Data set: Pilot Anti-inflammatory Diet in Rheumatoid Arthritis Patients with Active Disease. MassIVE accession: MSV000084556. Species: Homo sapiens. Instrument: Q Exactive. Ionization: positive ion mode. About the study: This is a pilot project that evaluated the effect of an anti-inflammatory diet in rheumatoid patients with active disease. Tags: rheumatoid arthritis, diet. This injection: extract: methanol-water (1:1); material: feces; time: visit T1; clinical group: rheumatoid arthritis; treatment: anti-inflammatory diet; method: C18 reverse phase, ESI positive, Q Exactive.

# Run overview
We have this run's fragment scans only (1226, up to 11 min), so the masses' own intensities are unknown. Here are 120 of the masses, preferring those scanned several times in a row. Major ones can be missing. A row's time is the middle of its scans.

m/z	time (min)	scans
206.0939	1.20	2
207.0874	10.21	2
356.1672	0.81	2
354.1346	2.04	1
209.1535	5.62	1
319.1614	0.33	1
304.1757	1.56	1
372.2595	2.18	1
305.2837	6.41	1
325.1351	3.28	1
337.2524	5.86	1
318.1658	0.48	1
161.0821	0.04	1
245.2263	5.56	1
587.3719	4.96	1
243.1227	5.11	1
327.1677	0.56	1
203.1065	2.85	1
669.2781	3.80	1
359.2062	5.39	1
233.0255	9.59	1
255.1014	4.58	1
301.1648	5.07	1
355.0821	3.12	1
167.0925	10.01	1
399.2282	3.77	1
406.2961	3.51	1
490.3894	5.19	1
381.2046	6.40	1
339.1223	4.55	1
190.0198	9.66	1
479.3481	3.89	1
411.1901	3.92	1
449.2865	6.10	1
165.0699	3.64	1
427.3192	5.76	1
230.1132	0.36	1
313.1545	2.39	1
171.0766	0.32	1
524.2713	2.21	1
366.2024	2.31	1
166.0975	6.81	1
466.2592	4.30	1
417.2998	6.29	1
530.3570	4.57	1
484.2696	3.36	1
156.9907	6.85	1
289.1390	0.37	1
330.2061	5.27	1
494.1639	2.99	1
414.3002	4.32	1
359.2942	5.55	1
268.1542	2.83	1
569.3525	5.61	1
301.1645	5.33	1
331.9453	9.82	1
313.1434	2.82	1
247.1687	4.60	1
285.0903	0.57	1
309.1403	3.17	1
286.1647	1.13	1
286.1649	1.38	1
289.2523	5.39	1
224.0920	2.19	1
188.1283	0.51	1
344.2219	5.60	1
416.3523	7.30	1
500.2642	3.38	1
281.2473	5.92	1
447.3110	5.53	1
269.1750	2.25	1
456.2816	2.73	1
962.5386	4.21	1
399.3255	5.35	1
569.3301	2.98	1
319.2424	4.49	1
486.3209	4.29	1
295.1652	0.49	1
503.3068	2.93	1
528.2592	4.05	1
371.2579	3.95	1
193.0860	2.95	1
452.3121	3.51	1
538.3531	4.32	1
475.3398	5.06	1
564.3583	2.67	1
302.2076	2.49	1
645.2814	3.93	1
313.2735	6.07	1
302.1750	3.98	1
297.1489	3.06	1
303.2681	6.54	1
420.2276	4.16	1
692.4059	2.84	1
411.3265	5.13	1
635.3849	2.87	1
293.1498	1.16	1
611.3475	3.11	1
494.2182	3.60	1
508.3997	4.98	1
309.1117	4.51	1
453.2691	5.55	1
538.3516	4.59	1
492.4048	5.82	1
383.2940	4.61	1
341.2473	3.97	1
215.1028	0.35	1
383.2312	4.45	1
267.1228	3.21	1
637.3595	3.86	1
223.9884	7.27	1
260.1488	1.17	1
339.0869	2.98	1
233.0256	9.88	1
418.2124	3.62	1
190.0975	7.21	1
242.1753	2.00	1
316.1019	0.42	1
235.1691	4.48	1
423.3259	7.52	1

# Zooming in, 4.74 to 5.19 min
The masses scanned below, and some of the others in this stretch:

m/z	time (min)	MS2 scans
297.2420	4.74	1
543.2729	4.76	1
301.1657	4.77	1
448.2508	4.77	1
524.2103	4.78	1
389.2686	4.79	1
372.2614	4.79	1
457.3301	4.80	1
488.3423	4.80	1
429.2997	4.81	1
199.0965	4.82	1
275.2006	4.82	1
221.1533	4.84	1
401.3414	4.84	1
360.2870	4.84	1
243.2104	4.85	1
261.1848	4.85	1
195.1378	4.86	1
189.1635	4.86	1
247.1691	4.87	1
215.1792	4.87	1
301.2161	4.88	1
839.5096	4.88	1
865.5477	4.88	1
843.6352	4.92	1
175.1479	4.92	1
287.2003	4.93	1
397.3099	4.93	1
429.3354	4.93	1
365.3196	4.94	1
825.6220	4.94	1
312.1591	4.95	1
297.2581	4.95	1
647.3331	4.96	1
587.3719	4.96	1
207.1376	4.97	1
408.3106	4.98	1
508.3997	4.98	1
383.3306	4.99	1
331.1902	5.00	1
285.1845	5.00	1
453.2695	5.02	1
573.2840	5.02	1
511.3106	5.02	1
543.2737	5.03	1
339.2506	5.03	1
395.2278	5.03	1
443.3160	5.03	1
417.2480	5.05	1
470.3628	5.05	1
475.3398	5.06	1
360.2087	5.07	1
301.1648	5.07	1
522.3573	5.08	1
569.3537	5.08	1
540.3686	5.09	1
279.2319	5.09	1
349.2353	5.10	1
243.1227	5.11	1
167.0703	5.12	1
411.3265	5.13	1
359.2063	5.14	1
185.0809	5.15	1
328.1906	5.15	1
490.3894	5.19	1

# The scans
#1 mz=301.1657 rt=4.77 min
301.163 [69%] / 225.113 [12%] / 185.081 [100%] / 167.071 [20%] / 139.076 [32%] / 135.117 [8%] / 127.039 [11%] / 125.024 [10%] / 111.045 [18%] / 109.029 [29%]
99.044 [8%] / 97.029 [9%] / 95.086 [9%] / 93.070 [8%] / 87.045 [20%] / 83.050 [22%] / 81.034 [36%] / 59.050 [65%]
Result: Ion C15H25O6+, likely [M+H]+ of C15H24O6; structure open. Estimated probability 0.78.
Assigned peaks:
m/z 301.163 C15H25O6+ (precursor)
m/z 225.113 C12H17O4+
m/z 185.081 C9H13O4+
m/z 167.071 C9H11O3+
m/z 139.076 C8H11O2+
m/z 135.117 C10H15+
m/z 127.039 C6H7O3+
m/z 125.024 C6H5O3+
m/z 111.045 C6H7O2+
m/z 109.029 C6H5O2+
m/z 99.044 C5H7O2+
m/z 97.029 C5H5O2+
m/z 95.086 C7H11+
m/z 93.070 C7H9+
m/z 87.045 C4H7O2+
m/z 83.050 C5H7O+
m/z 81.034 C5H5O+
m/z 59.050 C3H7O+
Structure candidates for C15H24O6 [M+H]+, most likely first:
CC1(C)OC2C3OC(C)(C)OC3C3OC(C)(C)OC3C2O1: 14%
C=CCOCC1OC2OC(C)(C)OC2C2OC(C)(C)OC12: 4%
not listed: 82%

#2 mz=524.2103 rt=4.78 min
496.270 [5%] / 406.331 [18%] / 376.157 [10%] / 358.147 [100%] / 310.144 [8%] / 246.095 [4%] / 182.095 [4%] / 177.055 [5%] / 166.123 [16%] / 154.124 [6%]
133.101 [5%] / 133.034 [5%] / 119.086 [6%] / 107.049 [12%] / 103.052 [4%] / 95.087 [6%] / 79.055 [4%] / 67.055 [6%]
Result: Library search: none. No confident formula. Low-mass fragments fit 166.123 C10H16NO+, 133.101 C10H13+, 119.086 C9H11+, 107.049 C7H7O+.

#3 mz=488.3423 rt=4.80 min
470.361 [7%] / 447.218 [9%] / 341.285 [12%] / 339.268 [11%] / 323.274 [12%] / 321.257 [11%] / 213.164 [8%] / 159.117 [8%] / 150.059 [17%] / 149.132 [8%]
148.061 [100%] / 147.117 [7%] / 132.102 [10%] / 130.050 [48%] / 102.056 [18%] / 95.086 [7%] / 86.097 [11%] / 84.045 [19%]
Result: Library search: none. No confident formula. Low-mass fragments fit 159.117 C12H15+, 149.132 C11H17+, 148.061 C5H10NO4+, 147.117 C11H15+, 132.102 C6H14NO2+, 130.050 C5H8NO3+, 102.056 C4H8NO2+, 95.086 C7H11+, 86.097 C5H12N+.

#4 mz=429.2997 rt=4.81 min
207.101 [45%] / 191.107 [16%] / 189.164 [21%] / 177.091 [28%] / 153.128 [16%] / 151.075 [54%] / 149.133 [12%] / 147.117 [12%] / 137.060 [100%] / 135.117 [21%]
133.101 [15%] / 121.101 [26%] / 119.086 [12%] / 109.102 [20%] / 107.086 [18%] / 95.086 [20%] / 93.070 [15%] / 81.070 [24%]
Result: Composition C27H41O4+; not identified further. Estimated probability 0.99. Likely class: Prenol lipids.
Assigned peaks:
m/z 207.101 C12H15O3+
m/z 191.107 C12H15O2+
m/z 189.164 C14H21+
m/z 177.091 C11H13O2+
m/z 153.128 C10H17O+
m/z 151.075 C9H11O2+
m/z 149.133 C11H17+
m/z 147.117 C11H15+
m/z 137.060 C8H9O2+
m/z 135.117 C10H15+
m/z 133.101 C10H13+
m/z 121.101 C9H13+
m/z 119.086 C9H11+
m/z 109.102 C8H13+
m/z 107.086 C8H11+
m/z 95.086 C7H11+
m/z 93.070 C7H9+
m/z 81.070 C6H9+

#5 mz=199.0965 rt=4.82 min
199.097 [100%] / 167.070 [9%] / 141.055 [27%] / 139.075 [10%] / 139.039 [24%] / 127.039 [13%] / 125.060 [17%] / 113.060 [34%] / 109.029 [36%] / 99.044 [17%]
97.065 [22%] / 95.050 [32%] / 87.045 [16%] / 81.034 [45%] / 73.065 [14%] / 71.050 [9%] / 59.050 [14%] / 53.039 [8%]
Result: Ion C10H15O4+, likely [M+H]+ of C10H14O4; structure open. Estimated probability 0.75.
Assigned peaks:
m/z 199.097 C10H15O4+ (precursor)
m/z 167.070 C9H11O3+
m/z 141.055 C7H9O3+
m/z 139.075 C8H11O2+
m/z 139.039 C7H7O3+
m/z 127.039 C6H7O3+
m/z 125.060 C7H9O2+
m/z 113.060 C6H9O2+
m/z 109.029 C6H5O2+
m/z 99.044 C5H7O2+
m/z 97.065 C6H9O+
m/z 95.050 C6H7O+
m/z 87.045 C4H7O2+
m/z 81.034 C5H5O+
m/z 73.065 C4H9O+
m/z 71.050 C4H7O+
m/z 59.050 C3H7O+
m/z 53.039 C4H5+
Structure candidates for C10H14O4 [M+H]+, most likely first:
2-[5-(methoxymethyl)furan-2-yl]-1,3-dioxane, COCc1ccc(C2OCCCO2)o1: 23%
not listed: 77%

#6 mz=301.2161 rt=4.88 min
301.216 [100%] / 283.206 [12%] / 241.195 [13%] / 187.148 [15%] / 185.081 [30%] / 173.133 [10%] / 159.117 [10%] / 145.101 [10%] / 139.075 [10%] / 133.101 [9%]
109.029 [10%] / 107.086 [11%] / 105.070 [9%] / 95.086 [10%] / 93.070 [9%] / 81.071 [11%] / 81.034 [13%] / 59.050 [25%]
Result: Composition C20H29O2+; not identified further. Estimated probability 0.99.
Assigned peaks:
m/z 301.216 C20H29O2+ (precursor)
m/z 283.206 C20H27O+
m/z 241.195 C18H25+
m/z 187.148 C14H19+
m/z 173.133 C13H17+
m/z 159.117 C12H15+
m/z 145.101 C11H13+
m/z 139.075 C8H11O2+
m/z 133.101 C10H13+
m/z 109.029 C6H5O2+
m/z 107.086 C8H11+
m/z 105.070 C8H9+
m/z 95.086 C7H11+
m/z 93.070 C7H9+
m/z 81.071 C6H9+
m/z 81.034 C5H5O+
m/z 59.050 C3H7O+

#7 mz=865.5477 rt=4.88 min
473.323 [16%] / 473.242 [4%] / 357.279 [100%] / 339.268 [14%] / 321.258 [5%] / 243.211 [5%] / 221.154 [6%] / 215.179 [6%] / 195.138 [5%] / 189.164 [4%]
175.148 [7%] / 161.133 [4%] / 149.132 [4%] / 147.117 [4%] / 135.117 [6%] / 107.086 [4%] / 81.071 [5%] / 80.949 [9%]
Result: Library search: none. No confident formula. Low-mass fragments fit 135.117 C10H15+, 81.071 C6H9+.

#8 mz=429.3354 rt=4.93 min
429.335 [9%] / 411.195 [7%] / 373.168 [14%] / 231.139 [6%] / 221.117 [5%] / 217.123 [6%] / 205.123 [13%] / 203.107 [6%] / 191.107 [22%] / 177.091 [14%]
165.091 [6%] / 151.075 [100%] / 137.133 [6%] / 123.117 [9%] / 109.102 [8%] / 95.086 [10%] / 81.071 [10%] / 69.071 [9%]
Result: Composition C28H45O3+; not identified further. Estimated probability 0.99. Likely class: Prenol lipids.
Assigned peaks:
m/z 429.335 C28H45O3+ (precursor)
m/z 231.139 C15H19O2+
m/z 221.117 C13H17O3+
m/z 217.123 C14H17O2+
m/z 205.123 C13H17O2+
m/z 203.107 C13H15O2+
m/z 191.107 C12H15O2+
m/z 177.091 C11H13O2+
m/z 165.091 C10H13O2+
m/z 151.075 C9H11O2+
m/z 137.133 C10H17+
m/z 123.117 C9H15+
m/z 109.102 C8H13+
m/z 95.086 C7H11+
m/z 81.071 C6H9+
m/z 69.071 C5H9+
Structure candidates, most likely first:
13'-Carboxy-gamma-tocopherol, Cc1c(O)cc2c(c1C)OC(C)(CCCC(C)CCCC(C)CCCC(C)C(=O)O)CC2 as [M+H-H2O]+: 14%
CC(C)=CCCC(C)=CCCC(C)=CCCC(C)(O)CCc1cc(O)c(C)c(C)c1O as [M+H]+: 5%
CC(C)=CCCC(C)=CCCC(C)=CCCC(C)(O)CCc1c(C)c(O)cc(C)c1O as [M+H]+: 4%
not listed: 77%

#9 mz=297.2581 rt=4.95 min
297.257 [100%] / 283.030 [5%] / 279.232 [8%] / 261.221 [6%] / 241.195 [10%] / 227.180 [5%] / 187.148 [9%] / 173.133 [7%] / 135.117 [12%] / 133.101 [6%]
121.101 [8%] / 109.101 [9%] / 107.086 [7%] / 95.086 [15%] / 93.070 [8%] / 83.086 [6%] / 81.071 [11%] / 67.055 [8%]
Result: Composition C22H33+; not identified further. Estimated probability 0.94.
Assigned peaks:
m/z 297.257 C22H33+ (precursor)
m/z 241.195 C18H25+
m/z 227.180 C17H23+
m/z 187.148 C14H19+
m/z 173.133 C13H17+
m/z 135.117 C10H15+
m/z 133.101 C10H13+
m/z 121.101 C9H13+
m/z 109.101 C8H13+
m/z 107.086 C8H11+
m/z 95.086 C7H11+
m/z 93.070 C7H9+
m/z 83.086 C6H11+
m/z 81.071 C6H9+
m/z 67.055 C5H7+

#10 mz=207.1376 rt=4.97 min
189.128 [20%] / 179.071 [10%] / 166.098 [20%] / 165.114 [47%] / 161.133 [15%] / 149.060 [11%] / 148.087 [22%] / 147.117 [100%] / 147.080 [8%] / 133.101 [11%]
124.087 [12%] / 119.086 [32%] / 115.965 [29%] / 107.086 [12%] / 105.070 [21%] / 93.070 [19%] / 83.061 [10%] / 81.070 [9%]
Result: Composition C13H19O2+; not identified further. Estimated probability 1.00.
Assigned peaks:
m/z 189.128 C13H17O+
m/z 161.133 C12H17+
m/z 149.060 C9H9O2+
m/z 147.117 C11H15+
m/z 147.080 C10H11O+
m/z 133.101 C10H13+
m/z 119.086 C9H11+
m/z 107.086 C8H11+
m/z 105.070 C8H9+
m/z 93.070 C7H9+
m/z 81.070 C6H9+

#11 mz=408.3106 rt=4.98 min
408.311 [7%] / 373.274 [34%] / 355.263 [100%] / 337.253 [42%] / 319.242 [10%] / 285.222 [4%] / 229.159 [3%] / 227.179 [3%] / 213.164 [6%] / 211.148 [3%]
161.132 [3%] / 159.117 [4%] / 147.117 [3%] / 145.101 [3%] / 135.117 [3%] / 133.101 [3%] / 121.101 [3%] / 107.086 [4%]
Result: Composition C24H42NO4+; not identified further. Estimated probability 1.00. Likely class: Steroids and steroid derivatives.
Assigned peaks:
m/z 408.311 C24H42NO4+ (precursor)
m/z 373.274 C24H37O3+
m/z 355.263 C24H35O2+
m/z 337.253 C24H33O+
m/z 319.242 C24H31+
m/z 213.164 C16H21+
m/z 159.117 C12H15+
m/z 107.086 C8H11+

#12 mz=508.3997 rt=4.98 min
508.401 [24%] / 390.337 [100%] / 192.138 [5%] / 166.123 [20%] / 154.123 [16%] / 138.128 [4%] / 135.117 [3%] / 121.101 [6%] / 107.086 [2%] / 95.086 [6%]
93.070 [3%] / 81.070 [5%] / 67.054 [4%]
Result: Composition C30H54NO5+; not identified further. Estimated probability 0.94.
Assigned peaks:
m/z 508.401 C30H54NO5+ (precursor)
m/z 390.337 C25H44NO2+
m/z 192.138 C12H18NO+
m/z 166.123 C10H16NO+
m/z 154.123 C9H16NO+
m/z 138.128 C9H16N+
m/z 121.101 C9H13+
m/z 95.086 C7H11+
m/z 81.070 C6H9+
m/z 67.054 C5H7+

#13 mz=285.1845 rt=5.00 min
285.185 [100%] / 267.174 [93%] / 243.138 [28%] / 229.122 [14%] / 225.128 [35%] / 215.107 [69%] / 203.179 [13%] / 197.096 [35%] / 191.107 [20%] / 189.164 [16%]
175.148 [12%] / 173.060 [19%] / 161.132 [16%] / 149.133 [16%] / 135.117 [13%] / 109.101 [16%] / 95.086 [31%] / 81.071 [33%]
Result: Composition C19H25O2+; not identified further. May be an in-source fragment. Estimated probability 1.00.
Assigned peaks:
m/z 285.185 C19H25O2+ (precursor)
m/z 267.174 C19H23O+
m/z 243.138 C16H19O2+
m/z 229.122 C15H17O2+
m/z 225.128 C16H17O+
m/z 215.107 C14H15O2+
m/z 203.179 C15H23+
m/z 197.096 C14H13O+
m/z 191.107 C12H15O2+
m/z 189.164 C14H21+
m/z 175.148 C13H19+
m/z 173.060 C11H9O2+
m/z 161.132 C12H17+
m/z 149.133 C11H17+
m/z 135.117 C10H15+
m/z 109.101 C8H13+
m/z 95.086 C7H11+
m/z 81.071 C6H9+

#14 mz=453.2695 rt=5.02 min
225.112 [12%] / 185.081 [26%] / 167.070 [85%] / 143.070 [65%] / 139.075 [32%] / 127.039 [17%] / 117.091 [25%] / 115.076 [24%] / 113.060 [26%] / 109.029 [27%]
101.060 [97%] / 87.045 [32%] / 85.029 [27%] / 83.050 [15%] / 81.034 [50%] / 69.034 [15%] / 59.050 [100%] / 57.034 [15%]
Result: Ion C21H41O10+, likely [M+H]+ of C21H40O10; structure open. Estimated probability 0.77.
Assigned peaks:
m/z 225.112 C12H17O4+
m/z 185.081 C9H13O4+
m/z 167.070 C9H11O3+
m/z 143.070 C7H11O3+
m/z 139.075 C8H11O2+
m/z 127.039 C6H7O3+
m/z 117.091 C6H13O2+
m/z 115.076 C6H11O2+
m/z 113.060 C6H9O2+
m/z 109.029 C6H5O2+
m/z 101.060 C5H9O2+
m/z 87.045 C4H7O2+
m/z 85.029 C4H5O2+
m/z 83.050 C5H7O+
m/z 81.034 C5H5O+
m/z 69.034 C4H5O+
m/z 59.050 C3H7O+
m/z 57.034 C3H5O+

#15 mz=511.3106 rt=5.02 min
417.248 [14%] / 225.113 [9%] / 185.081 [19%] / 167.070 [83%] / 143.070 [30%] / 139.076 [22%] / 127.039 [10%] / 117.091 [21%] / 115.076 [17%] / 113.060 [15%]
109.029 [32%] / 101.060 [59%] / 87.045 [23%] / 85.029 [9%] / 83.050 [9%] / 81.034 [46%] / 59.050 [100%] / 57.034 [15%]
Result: Tentative composition C24H47O11+. Estimated probability 0.58.
Assigned peaks:
m/z 417.248 C21H37O8+
m/z 225.113 C12H17O4+
m/z 185.081 C9H13O4+
m/z 167.070 C9H11O3+
m/z 143.070 C7H11O3+
m/z 139.076 C8H11O2+
m/z 127.039 C6H7O3+
m/z 117.091 C6H13O2+
m/z 115.076 C6H11O2+
m/z 113.060 C6H9O2+
m/z 109.029 C6H5O2+
m/z 101.060 C5H9O2+
m/z 87.045 C4H7O2+
m/z 85.029 C4H5O2+
m/z 83.050 C5H7O+
m/z 81.034 C5H5O+
m/z 59.050 C3H7O+
m/z 57.034 C3H5O+

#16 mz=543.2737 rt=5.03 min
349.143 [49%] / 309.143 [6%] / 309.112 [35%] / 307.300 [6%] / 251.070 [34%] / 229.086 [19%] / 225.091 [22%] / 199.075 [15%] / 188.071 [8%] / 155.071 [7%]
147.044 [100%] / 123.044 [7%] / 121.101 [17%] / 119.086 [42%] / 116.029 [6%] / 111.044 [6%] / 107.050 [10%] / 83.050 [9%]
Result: [M+H]+ of C34H38O6, probably Didemethoxybisabolocurcumin Ether, CC(C)=CC(=O)CC(C)C1CC(O)C(C)=CC1Oc1ccc(C=CC(O)=CC(=O)C=Cc2ccc(O)cc2)cc1. Estimated probability 0.73.
Assigned peaks:
m/z 349.143 C22H21O4+
m/z 309.112 C19H17O4+ (piece *Oc1ccc(C=CC(O)=CC(=O)C=Cc2ccc(O)cc2)cc1)
m/z 251.070 C16H11O3+
m/z 229.086 C14H13O3+
m/z 225.091 C15H13O2+
m/z 199.075 C13H11O2+
m/z 155.071 C8H11O3+
m/z 147.044 C9H7O2+ coumaroyl acylium
m/z 123.044 C7H7O2+
m/z 121.101 C9H13+
m/z 119.086 C9H11+
m/z 111.044 C6H7O2+
m/z 107.050 C7H7O+
m/z 83.050 C5H7O+ (piece *C(=O)C=C(C)C)
Structure candidates for C34H38O6 [M+H]+, most likely first:
Didemethoxybisabolocurcumin Ether, CC(C)=CC(=O)CC(C)C1CC(O)C(C)=CC1Oc1ccc(C=CC(O)=CC(=O)C=Cc2ccc(O)cc2)cc1: 73%
not listed: 27%

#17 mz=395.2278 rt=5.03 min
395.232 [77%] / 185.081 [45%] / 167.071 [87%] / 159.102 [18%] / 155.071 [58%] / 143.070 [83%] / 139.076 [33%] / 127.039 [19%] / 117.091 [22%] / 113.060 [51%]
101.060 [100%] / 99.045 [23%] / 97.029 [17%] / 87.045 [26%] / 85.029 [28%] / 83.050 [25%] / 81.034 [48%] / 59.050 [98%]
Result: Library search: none. No confident formula. Low-mass fragments fit 159.102 C8H15O3+, 155.071 C8H11O3+, 143.070 C7H11O3+, 139.076 C8H11O2+, 127.039 C6H7O3+, 117.091 C6H13O2+, 113.060 C6H9O2+, 101.060 C5H9O2+, 99.045 C5H7O2+, 97.029 C5H5O2+, 87.045 C4H7O2+, 85.029 C4H5O2+, 81.034 C5H5O+.

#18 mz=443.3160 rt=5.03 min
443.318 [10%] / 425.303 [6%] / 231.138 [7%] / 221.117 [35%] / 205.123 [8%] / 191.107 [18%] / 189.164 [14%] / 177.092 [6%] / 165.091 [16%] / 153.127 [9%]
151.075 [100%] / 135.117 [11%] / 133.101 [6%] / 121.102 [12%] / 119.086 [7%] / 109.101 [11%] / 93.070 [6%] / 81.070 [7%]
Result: Composition C28H43O4+; not identified further. Estimated probability 0.99. Likely class: Prenol lipids.
Assigned peaks:
m/z 443.318 C28H43O4+ (precursor)
m/z 231.138 C15H19O2+
m/z 221.117 C13H17O3+
m/z 205.123 C13H17O2+
m/z 191.107 C12H15O2+
m/z 189.164 C14H21+
m/z 177.092 C11H13O2+
m/z 165.091 C10H13O2+
m/z 153.127 C10H17O+
m/z 151.075 C9H11O2+
m/z 135.117 C10H15+
m/z 133.101 C10H13+
m/z 121.102 C9H13+
m/z 119.086 C9H11+
m/z 109.101 C8H13+
m/z 93.070 C7H9+
m/z 81.070 C6H9+

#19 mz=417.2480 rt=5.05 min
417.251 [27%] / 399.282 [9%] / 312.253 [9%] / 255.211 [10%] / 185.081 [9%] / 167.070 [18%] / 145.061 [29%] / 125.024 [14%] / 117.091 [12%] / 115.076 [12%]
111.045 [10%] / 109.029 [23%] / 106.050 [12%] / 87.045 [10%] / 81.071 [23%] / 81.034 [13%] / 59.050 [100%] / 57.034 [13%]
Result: Comes out with scan 14, and together they fit one molecule, C21H40O10, as [M+H]+ there and [M+H-2H2O]+ here. The ion is then C21H37O8+.
Assigned peaks:
m/z 417.251 C21H37O8+ (precursor)
m/z 255.211 C19H27+
m/z 185.081 C9H13O4+
m/z 167.070 C9H11O3+
m/z 125.024 C6H5O3+
m/z 117.091 C6H13O2+
m/z 115.076 C6H11O2+
m/z 111.045 C6H7O2+
m/z 109.029 C6H5O2+
m/z 87.045 C4H7O2+
m/z 81.071 C6H9+
m/z 81.034 C5H5O+
m/z 59.050 C3H7O+
m/z 57.034 C3H5O+

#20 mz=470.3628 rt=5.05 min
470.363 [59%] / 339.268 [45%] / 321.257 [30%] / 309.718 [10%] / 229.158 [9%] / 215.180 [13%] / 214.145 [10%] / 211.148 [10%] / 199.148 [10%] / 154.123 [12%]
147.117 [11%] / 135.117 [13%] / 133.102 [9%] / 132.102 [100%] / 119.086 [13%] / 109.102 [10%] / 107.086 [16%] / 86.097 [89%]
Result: Likely leucinodeoxycholic acid, CC(C)CC(NC(=O)CCC(C)C1CCC2C3CCC4CC(O)CCC4(C)C3CC(O)C12C)C(=O)O or a close isomer (C30H51NO5, [M+H-2H2O]+). Estimated probability 0.71. Likely class: Steroids and steroid derivatives.
Assigned peaks:
m/z 470.363 C30H48NO3+ (precursor)
m/z 339.268 C24H35O+
m/z 215.180 C16H23+
m/z 211.148 C16H19+
m/z 199.148 C15H19+
m/z 154.123 C9H16NO+
m/z 147.117 C11H15+
m/z 135.117 C10H15+
m/z 133.102 C10H13+
m/z 132.102 C6H14NO2+
m/z 119.086 C9H11+
m/z 109.102 C8H13+
m/z 107.086 C8H11+
m/z 86.097 C5H12N+

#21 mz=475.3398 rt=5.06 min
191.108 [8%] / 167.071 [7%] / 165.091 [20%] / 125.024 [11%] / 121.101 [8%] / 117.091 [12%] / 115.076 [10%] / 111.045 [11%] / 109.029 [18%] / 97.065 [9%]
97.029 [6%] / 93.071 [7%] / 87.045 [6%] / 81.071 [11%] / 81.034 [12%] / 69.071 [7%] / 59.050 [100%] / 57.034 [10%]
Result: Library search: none. No confident formula. Low-mass fragments fit 167.071 C9H11O3+, 125.024 C6H5O3+, 121.101 C9H13+, 117.091 C6H13O2+, 115.076 C6H11O2+, 111.045 C6H7O2+, 109.029 C6H5O2+, 97.065 C6H9O+, 97.029 C5H5O2+, 87.045 C4H7O2+, 81.034 C5H5O+.

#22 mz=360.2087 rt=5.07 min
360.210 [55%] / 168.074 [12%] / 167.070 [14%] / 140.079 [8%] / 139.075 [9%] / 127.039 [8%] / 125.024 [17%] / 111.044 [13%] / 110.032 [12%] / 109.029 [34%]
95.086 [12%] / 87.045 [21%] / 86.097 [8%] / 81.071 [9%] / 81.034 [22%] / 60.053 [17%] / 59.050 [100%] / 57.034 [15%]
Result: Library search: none. No confident formula. Low-mass fragments fit 127.039 C6H7O3+, 125.024 C6H5O3+, 111.044 C6H7O2+, 109.029 C6H5O2+, 95.086 C7H11+, 86.097 C5H12N+, 81.034 C5H5O+.

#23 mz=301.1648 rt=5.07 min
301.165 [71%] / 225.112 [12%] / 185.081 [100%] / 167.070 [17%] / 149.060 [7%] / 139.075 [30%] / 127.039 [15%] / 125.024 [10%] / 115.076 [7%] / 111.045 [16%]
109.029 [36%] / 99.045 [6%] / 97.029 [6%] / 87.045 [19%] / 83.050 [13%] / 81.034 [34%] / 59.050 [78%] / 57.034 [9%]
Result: Ion C15H25O6+, likely [M+H]+ of C15H24O6; structure open. Estimated probability 0.80.
Assigned peaks:
m/z 301.165 C15H25O6+ (precursor)
m/z 225.112 C12H17O4+
m/z 185.081 C9H13O4+
m/z 167.070 C9H11O3+
m/z 149.060 C9H9O2+
m/z 139.075 C8H11O2+
m/z 127.039 C6H7O3+
m/z 125.024 C6H5O3+
m/z 115.076 C6H11O2+
m/z 111.045 C6H7O2+
m/z 109.029 C6H5O2+
m/z 99.045 C5H7O2+
m/z 97.029 C5H5O2+
m/z 87.045 C4H7O2+
m/z 83.050 C5H7O+
m/z 81.034 C5H5O+
m/z 59.050 C3H7O+
m/z 57.034 C3H5O+
Structure candidates for C15H24O6 [M+H]+, most likely first:
CC1(C)OC2C3OC(C)(C)OC3C3OC(C)(C)OC3C2O1: 14%
C=CCOCC1OC2OC(C)(C)OC2C2OC(C)(C)OC12: 4%
not listed: 82%

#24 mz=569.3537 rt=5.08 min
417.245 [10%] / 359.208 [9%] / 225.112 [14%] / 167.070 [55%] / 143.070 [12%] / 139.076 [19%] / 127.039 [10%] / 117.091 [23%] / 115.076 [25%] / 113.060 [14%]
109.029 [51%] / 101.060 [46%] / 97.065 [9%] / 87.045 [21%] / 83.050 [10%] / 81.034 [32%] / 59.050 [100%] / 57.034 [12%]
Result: Ion C27H53O12+, likely [M+H]+ of C27H52O12; structure open. Estimated probability 0.72.
Assigned peaks:
m/z 225.112 C12H17O4+
m/z 167.070 C9H11O3+
m/z 143.070 C7H11O3+
m/z 139.076 C8H11O2+
m/z 127.039 C6H7O3+
m/z 117.091 C6H13O2+
m/z 115.076 C6H11O2+
m/z 113.060 C6H9O2+
m/z 109.029 C6H5O2+
m/z 101.060 C5H9O2+
m/z 97.065 C6H9O+
m/z 87.045 C4H7O2+
m/z 83.050 C5H7O+
m/z 81.034 C5H5O+
m/z 59.050 C3H7O+
m/z 57.034 C3H5O+

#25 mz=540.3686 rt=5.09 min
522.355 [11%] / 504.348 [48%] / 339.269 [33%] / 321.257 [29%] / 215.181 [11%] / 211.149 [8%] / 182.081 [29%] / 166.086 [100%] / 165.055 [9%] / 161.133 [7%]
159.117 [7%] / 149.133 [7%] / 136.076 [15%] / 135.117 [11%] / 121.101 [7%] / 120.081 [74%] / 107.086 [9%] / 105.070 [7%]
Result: Phenylalanine conjugated chenodeoxycholic acid, C33H49NO5, [M+H]+, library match (level 2). SMILES CC(CCC(=O)NC(Cc1ccccc1)C(=O)O)C1CCC2C3C(O)CC4CC(O)CCC4(C)C3CCC12C Stereochemistry is not determined.
Assigned peaks:
m/z 504.348 C33H46NO3+
m/z 339.269 C24H35O+
m/z 321.257 C24H33+
m/z 215.181 C16H23+
m/z 211.149 C16H19+
m/z 182.081 C9H12NO3+
m/z 166.086 C9H12NO2+ (piece *NC(Cc1ccccc1)C(=O)O)
m/z 165.055 C9H9O3+
m/z 161.133 C12H17+
m/z 159.117 C12H15+
m/z 149.133 C11H17+
m/z 136.076 C8H10NO+
m/z 135.117 C10H15+
m/z 121.101 C9H13+
m/z 120.081 C8H10N+ phenylalanine immonium
m/z 107.086 C8H11+
m/z 105.070 C8H9+

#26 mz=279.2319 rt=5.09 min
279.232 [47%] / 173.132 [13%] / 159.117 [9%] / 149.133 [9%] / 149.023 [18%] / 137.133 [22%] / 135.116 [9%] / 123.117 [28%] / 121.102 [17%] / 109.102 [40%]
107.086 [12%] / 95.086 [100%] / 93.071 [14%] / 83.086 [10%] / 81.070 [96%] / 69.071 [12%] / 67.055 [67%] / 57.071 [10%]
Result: Composition C18H31O2+; not identified further. Estimated probability 1.00.
Assigned peaks:
m/z 279.232 C18H31O2+ (precursor)
m/z 149.133 C11H17+
m/z 137.133 C10H17+
m/z 135.116 C10H15+
m/z 123.117 C9H15+
m/z 121.102 C9H13+
m/z 109.102 C8H13+
m/z 107.086 C8H11+
m/z 95.086 C7H11+
m/z 93.071 C7H9+
m/z 83.086 C6H11+
m/z 81.070 C6H9+
m/z 69.071 C5H9+
m/z 67.055 C5H7+
m/z 57.071 C4H9+

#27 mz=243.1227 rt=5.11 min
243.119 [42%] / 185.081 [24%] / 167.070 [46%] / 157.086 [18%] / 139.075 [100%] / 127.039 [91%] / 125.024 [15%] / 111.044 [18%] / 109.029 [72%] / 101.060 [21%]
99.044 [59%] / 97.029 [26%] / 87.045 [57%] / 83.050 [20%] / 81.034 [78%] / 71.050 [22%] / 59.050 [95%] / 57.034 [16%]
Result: Composition C12H19O5+; not identified further. Estimated probability 1.00.
Assigned peaks:
m/z 185.081 C9H13O4+
m/z 167.070 C9H11O3+
m/z 157.086 C8H13O3+
m/z 139.075 C8H11O2+
m/z 127.039 C6H7O3+
m/z 125.024 C6H5O3+
m/z 111.044 C6H7O2+
m/z 109.029 C6H5O2+
m/z 101.060 C5H9O2+
m/z 99.044 C5H7O2+
m/z 97.029 C5H5O2+
m/z 87.045 C4H7O2+
m/z 83.050 C5H7O+
m/z 81.034 C5H5O+
m/z 71.050 C4H7O+
m/z 59.050 C3H7O+
m/z 57.034 C3H5O+
Structure candidates for C12H18O5 [M+H]+, most likely first:
CC1(C)OC2CC3OC(C)(C)OC3C(=O)C2O1: 10%
not listed: 90%

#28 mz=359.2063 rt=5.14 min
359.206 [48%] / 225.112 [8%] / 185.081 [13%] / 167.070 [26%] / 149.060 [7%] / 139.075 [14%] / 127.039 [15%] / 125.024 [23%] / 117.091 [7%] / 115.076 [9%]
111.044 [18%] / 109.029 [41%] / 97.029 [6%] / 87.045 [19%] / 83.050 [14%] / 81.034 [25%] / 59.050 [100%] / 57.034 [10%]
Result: Ion C18H31O7+, likely [M+H]+ of C18H30O7; structure open. Estimated probability 0.80.
Assigned peaks:
m/z 359.206 C18H31O7+ (precursor)
m/z 225.112 C12H17O4+
m/z 185.081 C9H13O4+
m/z 167.070 C9H11O3+
m/z 149.060 C9H9O2+
m/z 139.075 C8H11O2+
m/z 127.039 C6H7O3+
m/z 125.024 C6H5O3+
m/z 117.091 C6H13O2+
m/z 115.076 C6H11O2+
m/z 111.044 C6H7O2+
m/z 109.029 C6H5O2+
m/z 97.029 C5H5O2+
m/z 87.045 C4H7O2+
m/z 83.050 C5H7O+
m/z 81.034 C5H5O+
m/z 59.050 C3H7O+
m/z 57.034 C3H5O+

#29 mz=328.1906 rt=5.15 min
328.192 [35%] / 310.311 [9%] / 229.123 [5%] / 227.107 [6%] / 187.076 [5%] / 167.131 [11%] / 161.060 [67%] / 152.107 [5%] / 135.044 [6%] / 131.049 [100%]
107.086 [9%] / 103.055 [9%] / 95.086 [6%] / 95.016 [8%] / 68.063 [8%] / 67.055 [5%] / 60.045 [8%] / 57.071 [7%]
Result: Composition C20H26NO3+; not identified further. Estimated probability 1.00.
Assigned peaks:
m/z 328.192 C20H26NO3+ (precursor)
m/z 229.123 C15H17O2+
m/z 227.107 C15H15O2+
m/z 187.076 C12H11O2+
m/z 161.060 C10H9O2+
m/z 152.107 C9H14NO+
m/z 135.044 C8H7O2+
m/z 131.049 C9H7O+
m/z 107.086 C8H11+
m/z 103.055 C8H7+
m/z 95.086 C7H11+
m/z 67.055 C5H7+
m/z 60.045 C2H6NO+
m/z 57.071 C4H9+

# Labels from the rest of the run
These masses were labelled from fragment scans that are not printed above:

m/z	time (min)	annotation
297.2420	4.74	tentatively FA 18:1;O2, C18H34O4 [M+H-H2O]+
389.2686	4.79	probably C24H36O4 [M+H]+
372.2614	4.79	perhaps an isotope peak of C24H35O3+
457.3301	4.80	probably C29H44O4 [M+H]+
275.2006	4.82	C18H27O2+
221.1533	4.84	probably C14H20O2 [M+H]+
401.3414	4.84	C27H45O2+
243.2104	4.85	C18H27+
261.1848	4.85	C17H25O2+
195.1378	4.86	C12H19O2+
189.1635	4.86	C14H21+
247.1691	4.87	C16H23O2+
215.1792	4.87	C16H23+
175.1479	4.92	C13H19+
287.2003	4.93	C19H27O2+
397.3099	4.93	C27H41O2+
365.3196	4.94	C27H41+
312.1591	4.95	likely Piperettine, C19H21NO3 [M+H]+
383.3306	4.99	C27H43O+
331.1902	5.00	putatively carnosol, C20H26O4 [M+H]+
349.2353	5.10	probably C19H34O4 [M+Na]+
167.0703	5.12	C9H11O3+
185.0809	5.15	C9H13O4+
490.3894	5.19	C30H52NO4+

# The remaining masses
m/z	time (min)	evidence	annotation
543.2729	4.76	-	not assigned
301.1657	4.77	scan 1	probably C15H24O6 [M+H]+
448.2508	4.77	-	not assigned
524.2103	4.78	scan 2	not assigned
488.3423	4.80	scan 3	not assigned
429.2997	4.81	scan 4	C27H41O4+
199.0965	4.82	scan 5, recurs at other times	probably C10H14O4 [M+H]+ (perhaps background, or a peak's tail)
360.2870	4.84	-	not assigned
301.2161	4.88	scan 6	C20H29O2+
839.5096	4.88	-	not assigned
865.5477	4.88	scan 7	not assigned
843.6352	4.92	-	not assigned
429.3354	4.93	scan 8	C28H45O3+
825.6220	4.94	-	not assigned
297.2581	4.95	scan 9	C22H33+
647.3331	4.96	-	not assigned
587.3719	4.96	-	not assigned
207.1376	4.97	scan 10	C13H19O2+
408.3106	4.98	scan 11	C24H42NO4+
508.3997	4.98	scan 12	C30H54NO5+
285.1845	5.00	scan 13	C19H25O2+
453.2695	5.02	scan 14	probably C21H40O10 [M+H]+
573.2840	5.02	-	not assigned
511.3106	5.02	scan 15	tentatively C24H47O11+
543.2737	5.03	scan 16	likely Didemethoxybisabolocurcumin Ether, C34H38O6 [M+H]+
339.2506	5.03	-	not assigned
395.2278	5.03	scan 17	not assigned
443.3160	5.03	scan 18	C28H43O4+
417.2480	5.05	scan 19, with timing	probably [M+H-2H2O]+ of the molecule that gives 453.2695 (C21H40O10)
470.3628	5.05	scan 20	likely leucinodeoxycholic acid or an isomer, C30H51NO5 [M+H-2H2O]+
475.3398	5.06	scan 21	not assigned
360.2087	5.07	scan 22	not assigned
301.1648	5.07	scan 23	probably C15H24O6 [M+H]+
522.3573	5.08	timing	probably [M+H-H2O]+ of the molecule that gives 540.3686 (C33H49NO5)
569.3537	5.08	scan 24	probably C27H52O12 [M+H]+
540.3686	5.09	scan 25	putatively Phenylalanine conjugated chenodeoxycholic acid, C33H49NO5 [M+H]+
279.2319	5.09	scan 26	C18H31O2+
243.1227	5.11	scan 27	C12H19O5+
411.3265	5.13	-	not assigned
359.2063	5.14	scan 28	probably C18H30O7 [M+H]+
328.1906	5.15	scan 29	C20H26NO3+

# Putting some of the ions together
- At 5.02 min, 2 masses probably come from one molecule, C21H40O10: 453.2695 [M+H]+ and 417.2480 [M+H-2H2O]+.
- At 5.09 min, 2 masses probably come from one molecule, putatively Phenylalanine conjugated chenodeoxycholic acid (C33H49NO5): 540.3686 [M+H]+ and 522.3573 [M+H-H2O]+.